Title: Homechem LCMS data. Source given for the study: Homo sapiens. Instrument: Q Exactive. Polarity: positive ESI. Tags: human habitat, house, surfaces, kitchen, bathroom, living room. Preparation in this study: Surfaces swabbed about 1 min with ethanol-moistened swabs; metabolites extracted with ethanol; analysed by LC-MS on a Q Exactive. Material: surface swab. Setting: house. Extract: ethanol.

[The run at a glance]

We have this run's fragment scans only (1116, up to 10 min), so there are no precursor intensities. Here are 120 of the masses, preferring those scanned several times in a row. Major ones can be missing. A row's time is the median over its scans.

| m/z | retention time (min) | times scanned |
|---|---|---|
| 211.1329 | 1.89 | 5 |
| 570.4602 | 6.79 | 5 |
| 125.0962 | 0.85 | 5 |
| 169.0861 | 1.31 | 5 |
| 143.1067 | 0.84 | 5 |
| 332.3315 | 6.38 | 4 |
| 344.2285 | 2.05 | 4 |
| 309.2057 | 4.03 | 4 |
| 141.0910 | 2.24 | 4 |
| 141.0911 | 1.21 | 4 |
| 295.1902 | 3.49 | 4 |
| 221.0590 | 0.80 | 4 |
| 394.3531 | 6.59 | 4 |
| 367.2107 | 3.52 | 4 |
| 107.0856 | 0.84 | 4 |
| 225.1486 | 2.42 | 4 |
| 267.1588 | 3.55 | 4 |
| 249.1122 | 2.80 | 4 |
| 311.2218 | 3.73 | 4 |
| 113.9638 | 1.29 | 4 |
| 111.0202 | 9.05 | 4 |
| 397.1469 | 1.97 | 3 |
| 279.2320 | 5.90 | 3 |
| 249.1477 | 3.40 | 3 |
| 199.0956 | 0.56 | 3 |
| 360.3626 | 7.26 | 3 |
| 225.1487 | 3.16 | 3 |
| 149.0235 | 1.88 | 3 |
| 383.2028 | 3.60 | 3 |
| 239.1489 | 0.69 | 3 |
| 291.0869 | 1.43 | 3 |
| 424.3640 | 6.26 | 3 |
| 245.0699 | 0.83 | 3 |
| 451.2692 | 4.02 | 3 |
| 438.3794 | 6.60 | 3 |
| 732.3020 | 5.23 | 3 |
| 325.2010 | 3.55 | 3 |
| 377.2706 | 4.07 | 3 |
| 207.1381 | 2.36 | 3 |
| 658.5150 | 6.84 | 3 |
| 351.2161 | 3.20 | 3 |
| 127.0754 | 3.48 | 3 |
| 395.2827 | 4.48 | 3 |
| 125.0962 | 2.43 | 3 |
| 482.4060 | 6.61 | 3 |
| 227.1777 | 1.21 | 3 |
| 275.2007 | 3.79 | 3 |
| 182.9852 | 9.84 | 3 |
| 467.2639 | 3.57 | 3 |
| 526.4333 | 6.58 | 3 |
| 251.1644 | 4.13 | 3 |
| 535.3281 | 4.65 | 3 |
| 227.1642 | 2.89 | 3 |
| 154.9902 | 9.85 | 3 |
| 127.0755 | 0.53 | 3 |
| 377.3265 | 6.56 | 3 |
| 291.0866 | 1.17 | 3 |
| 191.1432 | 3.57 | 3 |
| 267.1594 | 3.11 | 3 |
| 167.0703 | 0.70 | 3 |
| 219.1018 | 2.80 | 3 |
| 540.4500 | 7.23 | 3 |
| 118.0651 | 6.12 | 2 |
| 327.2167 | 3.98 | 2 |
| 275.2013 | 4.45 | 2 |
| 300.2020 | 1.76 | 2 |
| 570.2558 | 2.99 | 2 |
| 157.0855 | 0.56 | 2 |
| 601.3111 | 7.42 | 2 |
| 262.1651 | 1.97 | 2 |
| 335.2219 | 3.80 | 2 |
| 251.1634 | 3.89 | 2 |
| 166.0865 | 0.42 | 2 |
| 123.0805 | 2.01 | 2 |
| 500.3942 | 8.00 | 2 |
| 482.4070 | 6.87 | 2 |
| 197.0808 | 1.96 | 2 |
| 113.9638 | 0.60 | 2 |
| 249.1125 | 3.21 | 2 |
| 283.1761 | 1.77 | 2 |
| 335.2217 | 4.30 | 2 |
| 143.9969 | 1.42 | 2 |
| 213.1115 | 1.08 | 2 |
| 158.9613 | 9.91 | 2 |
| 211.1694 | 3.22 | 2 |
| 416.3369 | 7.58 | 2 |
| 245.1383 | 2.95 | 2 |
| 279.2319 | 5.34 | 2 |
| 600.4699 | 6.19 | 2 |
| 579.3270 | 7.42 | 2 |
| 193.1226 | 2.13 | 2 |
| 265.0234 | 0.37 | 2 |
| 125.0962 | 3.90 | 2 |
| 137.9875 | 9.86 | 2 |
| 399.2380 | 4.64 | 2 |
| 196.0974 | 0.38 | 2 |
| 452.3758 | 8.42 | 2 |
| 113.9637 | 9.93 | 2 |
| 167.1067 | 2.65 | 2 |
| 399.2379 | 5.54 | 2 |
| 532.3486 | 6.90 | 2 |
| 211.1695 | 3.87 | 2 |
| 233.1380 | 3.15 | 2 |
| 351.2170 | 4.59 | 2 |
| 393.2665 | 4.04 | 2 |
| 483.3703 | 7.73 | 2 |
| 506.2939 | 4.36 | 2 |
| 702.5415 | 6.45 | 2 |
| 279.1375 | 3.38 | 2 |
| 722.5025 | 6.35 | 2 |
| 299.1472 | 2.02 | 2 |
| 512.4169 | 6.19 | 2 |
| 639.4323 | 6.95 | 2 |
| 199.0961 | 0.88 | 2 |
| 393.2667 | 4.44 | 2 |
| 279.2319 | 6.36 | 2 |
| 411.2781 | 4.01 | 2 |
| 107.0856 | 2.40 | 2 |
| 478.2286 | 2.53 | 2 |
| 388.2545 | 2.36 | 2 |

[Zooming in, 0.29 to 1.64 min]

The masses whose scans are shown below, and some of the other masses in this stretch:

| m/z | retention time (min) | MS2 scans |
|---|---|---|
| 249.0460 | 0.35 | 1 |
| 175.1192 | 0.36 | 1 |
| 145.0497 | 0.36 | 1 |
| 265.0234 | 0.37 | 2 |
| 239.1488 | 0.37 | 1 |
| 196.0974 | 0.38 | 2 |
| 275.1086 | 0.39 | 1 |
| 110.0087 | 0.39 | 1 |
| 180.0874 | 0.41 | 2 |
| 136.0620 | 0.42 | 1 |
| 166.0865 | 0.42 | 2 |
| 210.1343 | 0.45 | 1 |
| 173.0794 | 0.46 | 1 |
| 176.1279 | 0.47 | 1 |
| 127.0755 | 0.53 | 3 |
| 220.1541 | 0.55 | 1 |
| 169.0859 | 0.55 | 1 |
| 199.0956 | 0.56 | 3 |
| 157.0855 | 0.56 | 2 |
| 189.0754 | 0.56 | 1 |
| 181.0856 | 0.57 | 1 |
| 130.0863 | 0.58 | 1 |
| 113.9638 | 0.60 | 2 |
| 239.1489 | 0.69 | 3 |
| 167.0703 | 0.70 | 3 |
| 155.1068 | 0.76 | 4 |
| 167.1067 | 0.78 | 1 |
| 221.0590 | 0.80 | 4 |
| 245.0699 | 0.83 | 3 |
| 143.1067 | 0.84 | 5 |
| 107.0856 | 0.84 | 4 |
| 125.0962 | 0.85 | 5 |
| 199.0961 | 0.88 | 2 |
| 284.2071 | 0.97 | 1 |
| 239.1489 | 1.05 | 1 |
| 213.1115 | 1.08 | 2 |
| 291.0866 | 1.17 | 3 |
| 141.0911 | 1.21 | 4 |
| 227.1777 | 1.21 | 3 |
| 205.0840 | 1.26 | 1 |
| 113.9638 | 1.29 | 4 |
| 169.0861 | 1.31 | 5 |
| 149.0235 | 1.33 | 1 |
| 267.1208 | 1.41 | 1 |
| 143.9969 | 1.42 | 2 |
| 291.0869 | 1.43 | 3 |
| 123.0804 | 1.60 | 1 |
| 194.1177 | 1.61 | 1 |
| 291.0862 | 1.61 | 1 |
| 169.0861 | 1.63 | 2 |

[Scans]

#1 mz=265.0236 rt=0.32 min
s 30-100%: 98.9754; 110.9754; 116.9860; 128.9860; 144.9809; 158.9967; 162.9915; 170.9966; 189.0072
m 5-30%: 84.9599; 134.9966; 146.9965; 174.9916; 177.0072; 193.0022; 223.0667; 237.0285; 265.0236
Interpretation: Probably not a sample metabolite as such: calcium adduct ion, CaC7H13O8+. Estimated probability 0.97.

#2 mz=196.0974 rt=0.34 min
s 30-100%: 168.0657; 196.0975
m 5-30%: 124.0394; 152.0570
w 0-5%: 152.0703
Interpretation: Likely formula C10H14NO3 ([M]+, ion C10H14NO3+). Estimated probability 0.84.
Structure candidates for C10H14NO3 [M]+, most likely first:
17% CCOC(=O)c1ccc[n+](CCO)c1 (in silico)
4% CCOC(=O)c1cc[n+](CCO)cc1 (in silico)
79% other
Assigned peaks:
196.0975 precursor
168.0657 C8H10NO3+ loss of C2H4
124.0394 C6H6NO2+ loss of C4H8O

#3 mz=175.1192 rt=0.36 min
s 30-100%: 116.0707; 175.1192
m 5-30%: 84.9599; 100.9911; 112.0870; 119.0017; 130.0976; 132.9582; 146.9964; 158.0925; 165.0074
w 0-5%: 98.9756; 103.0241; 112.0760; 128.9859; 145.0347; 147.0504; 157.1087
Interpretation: [M+H]+ of C6H14N4O2; a weak lead is Arginine, NC(N)=NCCCC(N)C(=O)O or something close to it. Estimated probability 0.57.
Structure candidates for C6H14N4O2 [M+H]+, most likely first:
49% Arginine, NC(N)=NCCCC(N)C(=O)O
51% other
Assigned peaks:
175.1192 precursor
158.0925 C6H12N3O2+ loss of NH3
157.1087 C6H13N4O+ loss of H2O
130.0976 C5H12N3O+ loss of CH3NO
116.0707 C5H10NO2+ loss of CH5N3
112.0870 C5H10N3+ loss of CH5NO2

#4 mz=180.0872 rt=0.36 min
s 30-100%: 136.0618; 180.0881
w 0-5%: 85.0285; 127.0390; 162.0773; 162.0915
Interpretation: Tentative composition C7H10N5O+. Estimated probability 0.61.
Structure candidates for C7H9N5O [M+H]+, most likely first:
29% 2-(6-aminopurin-9-yl)ethanol, Nc1ncnc2c1ncn2CCO
11% 2-(6-imino-7H-purin-1-yl)ethanol, N=c1c2[nH]cnc2ncn1CCO
60% other
Assigned peaks:
180.0881 precursor
136.0618 C5H6N5+ loss of C2H4O

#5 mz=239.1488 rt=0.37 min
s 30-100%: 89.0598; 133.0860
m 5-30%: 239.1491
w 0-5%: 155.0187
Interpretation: Likely pentaethylene glycol, OCCOCCOCCOCCOCCO (C10H22O6, [M+H]+). Estimated probability 0.88. Class: Organooxygen compounds.
Structure candidates for C10H22O6 [M+H]+, most likely first:
88% pentaethylene glycol, OCCOCCOCCOCCOCCO
12% other
Assigned peaks:
239.1491 precursor
133.0860 C6H13O3+ (piece *CCOCCOCCO)
89.0598 C4H9O2+ (piece *CCOCCO)

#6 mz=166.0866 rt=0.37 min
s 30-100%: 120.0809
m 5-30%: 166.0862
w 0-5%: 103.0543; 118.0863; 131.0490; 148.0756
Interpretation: Likely Phenylalanine, NC(Cc1ccccc1)C(=O)O (C9H11NO2, [M+H]+). Estimated probability 0.76.
Structure candidates for C9H11NO2 [M+H]+, most likely first:
76% Phenylalanine, NC(Cc1ccccc1)C(=O)O
24% other
Assigned peaks:
166.0862 precursor
148.0756 C9H10NO+ loss of H2O
120.0809 C8H10N+ phenylalanine immonium
103.0543 C8H7+ loss of CH5NO2

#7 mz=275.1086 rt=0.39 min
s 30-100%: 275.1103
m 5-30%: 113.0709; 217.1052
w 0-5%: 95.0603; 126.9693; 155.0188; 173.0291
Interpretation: No confident formula. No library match.

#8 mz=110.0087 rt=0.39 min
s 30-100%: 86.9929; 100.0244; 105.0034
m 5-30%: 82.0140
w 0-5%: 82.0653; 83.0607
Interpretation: Probably not a sample metabolite as such: magnesium adduct ion, MgC3H4NO2+. Estimated probability 0.96.

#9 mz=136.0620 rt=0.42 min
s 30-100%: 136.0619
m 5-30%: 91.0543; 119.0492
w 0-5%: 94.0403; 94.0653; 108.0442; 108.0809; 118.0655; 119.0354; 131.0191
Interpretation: Ion formula C5H6N5+; adduct and structure open.

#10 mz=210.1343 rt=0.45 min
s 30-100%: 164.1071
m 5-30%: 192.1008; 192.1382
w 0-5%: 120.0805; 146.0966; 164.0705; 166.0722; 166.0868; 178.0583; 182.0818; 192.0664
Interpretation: Tentative composition C8H20NO5+. This ion alone may not settle the call. Some main peaks are unassigned, so the spectrum may be mixed.

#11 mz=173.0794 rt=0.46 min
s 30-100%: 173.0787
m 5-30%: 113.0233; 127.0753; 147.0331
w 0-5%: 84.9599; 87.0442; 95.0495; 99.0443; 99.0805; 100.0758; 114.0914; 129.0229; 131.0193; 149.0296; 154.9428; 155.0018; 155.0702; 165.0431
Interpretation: Small ions: 155.0702 C8H11O3+, 127.0753 C7H11O2+, 113.0233 C5H5O3+, 100.0758 C5H10NO+, 99.0805 C6H11O+, 99.0443 C5H7O2+, 95.0495 C6H7O+, 87.0442 C4H7O2+. No confident formula. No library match.

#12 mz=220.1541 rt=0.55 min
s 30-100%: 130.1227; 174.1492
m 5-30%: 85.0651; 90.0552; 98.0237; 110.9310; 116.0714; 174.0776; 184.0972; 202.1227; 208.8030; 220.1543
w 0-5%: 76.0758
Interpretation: Likely formula C10H21NO4 ([M+H]+, ion C10H22NO4+). Estimated probability 0.84.
Structure candidates for C10H21NO4 [M+H]+, most likely first:
13% CC(C)CC(C(=O)O)N(CCO)CCO (in silico)
4% CCC(C)C(C(=O)O)N(CCO)CCO (in silico)
83% other
Assigned peaks:
220.1543 precursor
174.1492 C9H20NO2+ loss of CH2O2
130.1227 C7H16NO+ loss of C3H6O3
116.0714 C5H10NO2+ loss of C5H12O2
98.0237 C4H4NO2+
90.0552 C3H8NO2+ loss of C7H14O2
85.0651 C5H9O+ loss of C5H13NO3
76.0758 C3H10NO+ loss of C7H12O3

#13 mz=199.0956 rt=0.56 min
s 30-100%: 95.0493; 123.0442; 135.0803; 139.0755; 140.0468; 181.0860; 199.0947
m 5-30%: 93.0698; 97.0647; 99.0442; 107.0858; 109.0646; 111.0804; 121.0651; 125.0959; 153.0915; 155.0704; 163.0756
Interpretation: Precursor loses H2O to 181.0860, 2 H2O to 163.0756, C2H4O2 to 139.0755, CH2O2 + H2O to 135.0803. Small ions: 155.0704 C8H11O3+, 153.0915 C9H13O2+, 139.0755 C8H11O2+, 135.0803 C9H11O+, 125.0959 C8H13O+, 123.0442 C7H7O2+, 121.0651 C8H9O+, 111.0804 C7H11O+, 109.0646 C7H9O+, 107.0858 C8H11+, 99.0442 C5H7O2+, 97.0647 C6H9O+, 95.0493 C6H7O+, 93.0698 C7H9+. No confident formula. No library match.

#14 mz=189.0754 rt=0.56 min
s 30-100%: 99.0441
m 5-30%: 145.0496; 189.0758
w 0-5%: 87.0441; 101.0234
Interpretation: Tentative composition C8H13O5+. Estimated probability 0.76.
Assigned peaks:
189.0758 precursor
145.0496 C6H9O4+ loss of C2H4O
101.0234 C4H5O3+ loss of C4H8O2
99.0441 C5H7O2+ loss of C3H6O3
87.0441 C4H7O2+ loss of C4H6O3

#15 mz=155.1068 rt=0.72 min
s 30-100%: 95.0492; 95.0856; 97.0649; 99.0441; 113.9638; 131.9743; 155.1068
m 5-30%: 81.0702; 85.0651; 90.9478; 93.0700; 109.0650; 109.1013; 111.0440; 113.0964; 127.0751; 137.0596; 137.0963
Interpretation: Likely formula C9H14O2 ([M+H]+, ion C9H15O2+). Estimated probability 0.85.
Assigned peaks:
155.1068 precursor
137.0963 C9H13O+ loss of H2O
127.0751 C7H11O2+ loss of C2H4
113.0964 C7H13O+ loss of C2H2O
111.0440 C6H7O2+ loss of C3H8
109.1013 C8H13+ loss of CH2O2
109.0650 C7H9O+ loss of C2H6O
99.0441 C5H7O2+ loss of C4H8
97.0649 C6H9O+ loss of C3H6O
95.0856 C7H11+ loss of C2H4O2
95.0492 C6H7O+ loss of C3H8O
93.0700 C7H9+ loss of C2H6O2
85.0651 C5H9O+ loss of C4H6O
81.0702 C6H9+ loss of C3H6O2

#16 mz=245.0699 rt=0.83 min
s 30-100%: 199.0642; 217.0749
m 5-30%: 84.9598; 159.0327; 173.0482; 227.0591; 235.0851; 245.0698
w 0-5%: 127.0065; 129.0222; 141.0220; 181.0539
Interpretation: Likely metal adduct ion. Estimated probability 0.85.

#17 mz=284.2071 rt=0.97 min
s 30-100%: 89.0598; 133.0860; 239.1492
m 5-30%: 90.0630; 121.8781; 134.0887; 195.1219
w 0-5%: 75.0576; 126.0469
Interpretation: Tentatively 3,6,9,12,15-Pentaoxaheptadecan-1-ol, CCOCCOCCOCCOCCOCCO (C12H26O6, [M+NH4]+). Estimated probability 0.54. Class: Organooxygen compounds.
Structure candidates for C12H26O6 [M+NH4]+, most likely first:
54% 3,6,9,12,15-Pentaoxaheptadecan-1-ol, CCOCCOCCOCCOCCOCCO
46% other
Assigned peaks:
239.1492 C10H23O6+ loss of C2H7N
195.1219 C8H19O5+ loss of C4H11NO
133.0860 C6H13O3+
89.0598 C4H9O2+

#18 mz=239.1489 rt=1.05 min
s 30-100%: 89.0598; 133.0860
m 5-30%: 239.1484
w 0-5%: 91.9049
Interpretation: Likely pentaethylene glycol, OCCOCCOCCOCCOCCO (C10H22O6, [M+H]+). Estimated probability 0.88.
Structure candidates for C10H22O6 [M+H]+, most likely first:
88% pentaethylene glycol, OCCOCCOCCOCCOCCO
12% other
Assigned peaks:
239.1484 precursor
133.0860 C6H13O3+ (piece *CCOCCOCCO)
89.0598 C4H9O2+ (piece *CCOCCO)

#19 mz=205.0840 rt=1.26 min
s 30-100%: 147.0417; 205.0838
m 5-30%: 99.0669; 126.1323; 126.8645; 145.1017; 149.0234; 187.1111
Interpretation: Ion formula C10H14NaO3+; adduct and structure open. A better scan would help confirm this. Estimated probability 0.92.
Assigned peaks:
205.0838 precursor
147.0417 C7H8NaO2+ loss of C3H6O

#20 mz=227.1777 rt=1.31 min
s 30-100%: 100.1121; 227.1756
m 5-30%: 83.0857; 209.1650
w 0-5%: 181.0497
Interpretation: Small ions: 83.0857 C6H11+. No confident formula. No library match.

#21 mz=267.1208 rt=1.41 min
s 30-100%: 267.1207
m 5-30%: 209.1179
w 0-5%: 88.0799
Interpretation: Likely formula C12H20O5 ([M+Na]+, ion C12H20NaO5+). This ion alone may not settle the call. Estimated probability 0.90.
Assigned peaks:
267.1207 precursor
209.1179 C12H17O3+

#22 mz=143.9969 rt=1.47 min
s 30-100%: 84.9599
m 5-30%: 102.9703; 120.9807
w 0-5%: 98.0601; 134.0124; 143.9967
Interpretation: Probably not a sample metabolite as such: calcium adduct ion, CaC4H5N2Na+. Estimated probability 0.80.

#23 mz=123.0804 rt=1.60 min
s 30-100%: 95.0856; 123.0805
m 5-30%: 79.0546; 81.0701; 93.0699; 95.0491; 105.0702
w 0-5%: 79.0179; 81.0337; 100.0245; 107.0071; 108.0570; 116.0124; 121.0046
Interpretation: Ion formula C8H11O+; adduct and structure open. Estimated probability 1.00.
Assigned peaks:
123.0805 precursor
105.0702 C8H9+ loss of H2O
95.0856 C7H11+ loss of CO
95.0491 C6H7O+ loss of C2H4
93.0699 C7H9+ loss of CH2O
81.0701 C6H9+ loss of C2H2O
81.0337 C5H5O+ loss of C3H6
79.0546 C6H7+ loss of C2H4O

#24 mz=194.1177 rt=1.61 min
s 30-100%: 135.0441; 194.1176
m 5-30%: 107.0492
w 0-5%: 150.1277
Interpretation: Ion formula C11H16NO2+; adduct and structure open. Estimated probability 1.00.
Assigned peaks:
194.1176 precursor
150.1277 C10H16N+ loss of CO2
135.0441 C8H7O2+ loss of C3H9N
107.0492 C7H7O+ loss of C4H9NO

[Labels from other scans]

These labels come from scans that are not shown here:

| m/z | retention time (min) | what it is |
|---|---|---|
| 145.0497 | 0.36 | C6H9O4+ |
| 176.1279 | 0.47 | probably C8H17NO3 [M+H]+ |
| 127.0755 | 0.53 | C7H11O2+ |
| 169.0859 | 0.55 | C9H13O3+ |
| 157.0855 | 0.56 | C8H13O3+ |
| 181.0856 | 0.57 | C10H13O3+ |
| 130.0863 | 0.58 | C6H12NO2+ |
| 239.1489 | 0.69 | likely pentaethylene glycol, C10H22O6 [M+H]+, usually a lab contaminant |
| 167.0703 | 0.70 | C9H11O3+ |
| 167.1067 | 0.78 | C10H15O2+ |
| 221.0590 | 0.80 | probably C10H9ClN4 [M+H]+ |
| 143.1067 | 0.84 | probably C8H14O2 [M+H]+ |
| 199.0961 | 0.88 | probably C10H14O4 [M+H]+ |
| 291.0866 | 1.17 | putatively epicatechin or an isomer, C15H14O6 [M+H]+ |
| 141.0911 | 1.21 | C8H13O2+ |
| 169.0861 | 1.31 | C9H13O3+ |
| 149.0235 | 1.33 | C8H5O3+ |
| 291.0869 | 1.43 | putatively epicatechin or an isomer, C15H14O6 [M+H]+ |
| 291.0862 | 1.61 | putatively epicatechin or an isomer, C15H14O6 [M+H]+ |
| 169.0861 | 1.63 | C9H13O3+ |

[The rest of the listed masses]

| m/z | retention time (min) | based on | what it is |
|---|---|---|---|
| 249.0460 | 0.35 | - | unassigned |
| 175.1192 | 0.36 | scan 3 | tentatively Arginine or an isomer, C6H14N4O2 [M+H]+ |
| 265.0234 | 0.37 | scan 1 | probably a calcium adduct ion |
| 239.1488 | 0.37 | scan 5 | likely pentaethylene glycol, C10H22O6 [M+H]+, usually a lab contaminant |
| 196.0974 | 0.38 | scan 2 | probably C10H14NO3 [M]+ |
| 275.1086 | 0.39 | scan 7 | unassigned |
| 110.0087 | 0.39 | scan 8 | probably a magnesium adduct ion |
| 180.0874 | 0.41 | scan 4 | tentatively C7H10N5O+ |
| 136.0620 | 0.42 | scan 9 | probably C5H6N5+ |
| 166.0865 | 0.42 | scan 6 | likely Phenylalanine, C9H11NO2 [M+H]+ |
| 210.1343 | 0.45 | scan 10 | tentatively C8H20NO5+ (the spectrum may be mixed) |
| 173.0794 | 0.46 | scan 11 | unassigned |
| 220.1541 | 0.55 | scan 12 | probably C10H21NO4 [M+H]+ |
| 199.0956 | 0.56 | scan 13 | unassigned |
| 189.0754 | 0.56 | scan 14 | tentatively C8H13O5+ |
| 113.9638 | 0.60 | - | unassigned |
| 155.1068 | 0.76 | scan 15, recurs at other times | probably C9H14O2 [M+H]+ (perhaps background, or a peak's tail) |
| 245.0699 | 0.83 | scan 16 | probably a metal adduct ion |
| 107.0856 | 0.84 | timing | probably [M+H-2H2O]+ of the molecule that gives 143.1067 (C8H14O2) |
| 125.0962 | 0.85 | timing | probably [M+H-H2O]+ of the molecule that gives 143.1067 (C8H14O2) |
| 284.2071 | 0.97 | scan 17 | tentatively 3,6,9,12,15-Pentaoxaheptadecan-1-ol, C12H26O6 [M+NH4]+, usually a lab contaminant |
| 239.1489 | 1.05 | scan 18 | likely pentaethylene glycol, C10H22O6 [M+H]+, usually a lab contaminant |
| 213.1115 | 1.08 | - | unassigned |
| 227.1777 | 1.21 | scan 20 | unassigned |
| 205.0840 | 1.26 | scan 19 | probably C10H14NaO3+ |
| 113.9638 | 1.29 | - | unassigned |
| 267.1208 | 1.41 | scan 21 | probably C12H20O5 [M+Na]+ |
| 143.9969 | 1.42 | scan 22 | probably a calcium adduct ion |
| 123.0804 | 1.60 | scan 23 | C8H11O+ |
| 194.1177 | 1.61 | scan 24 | C11H16NO2+ |

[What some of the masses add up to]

- At 0.84 min, 3 masses probably come from one molecule, C8H14O2: 143.1067 [M+H]+, 125.0962 [M+H-H2O]+ and 107.0856 [M+H-2H2O]+.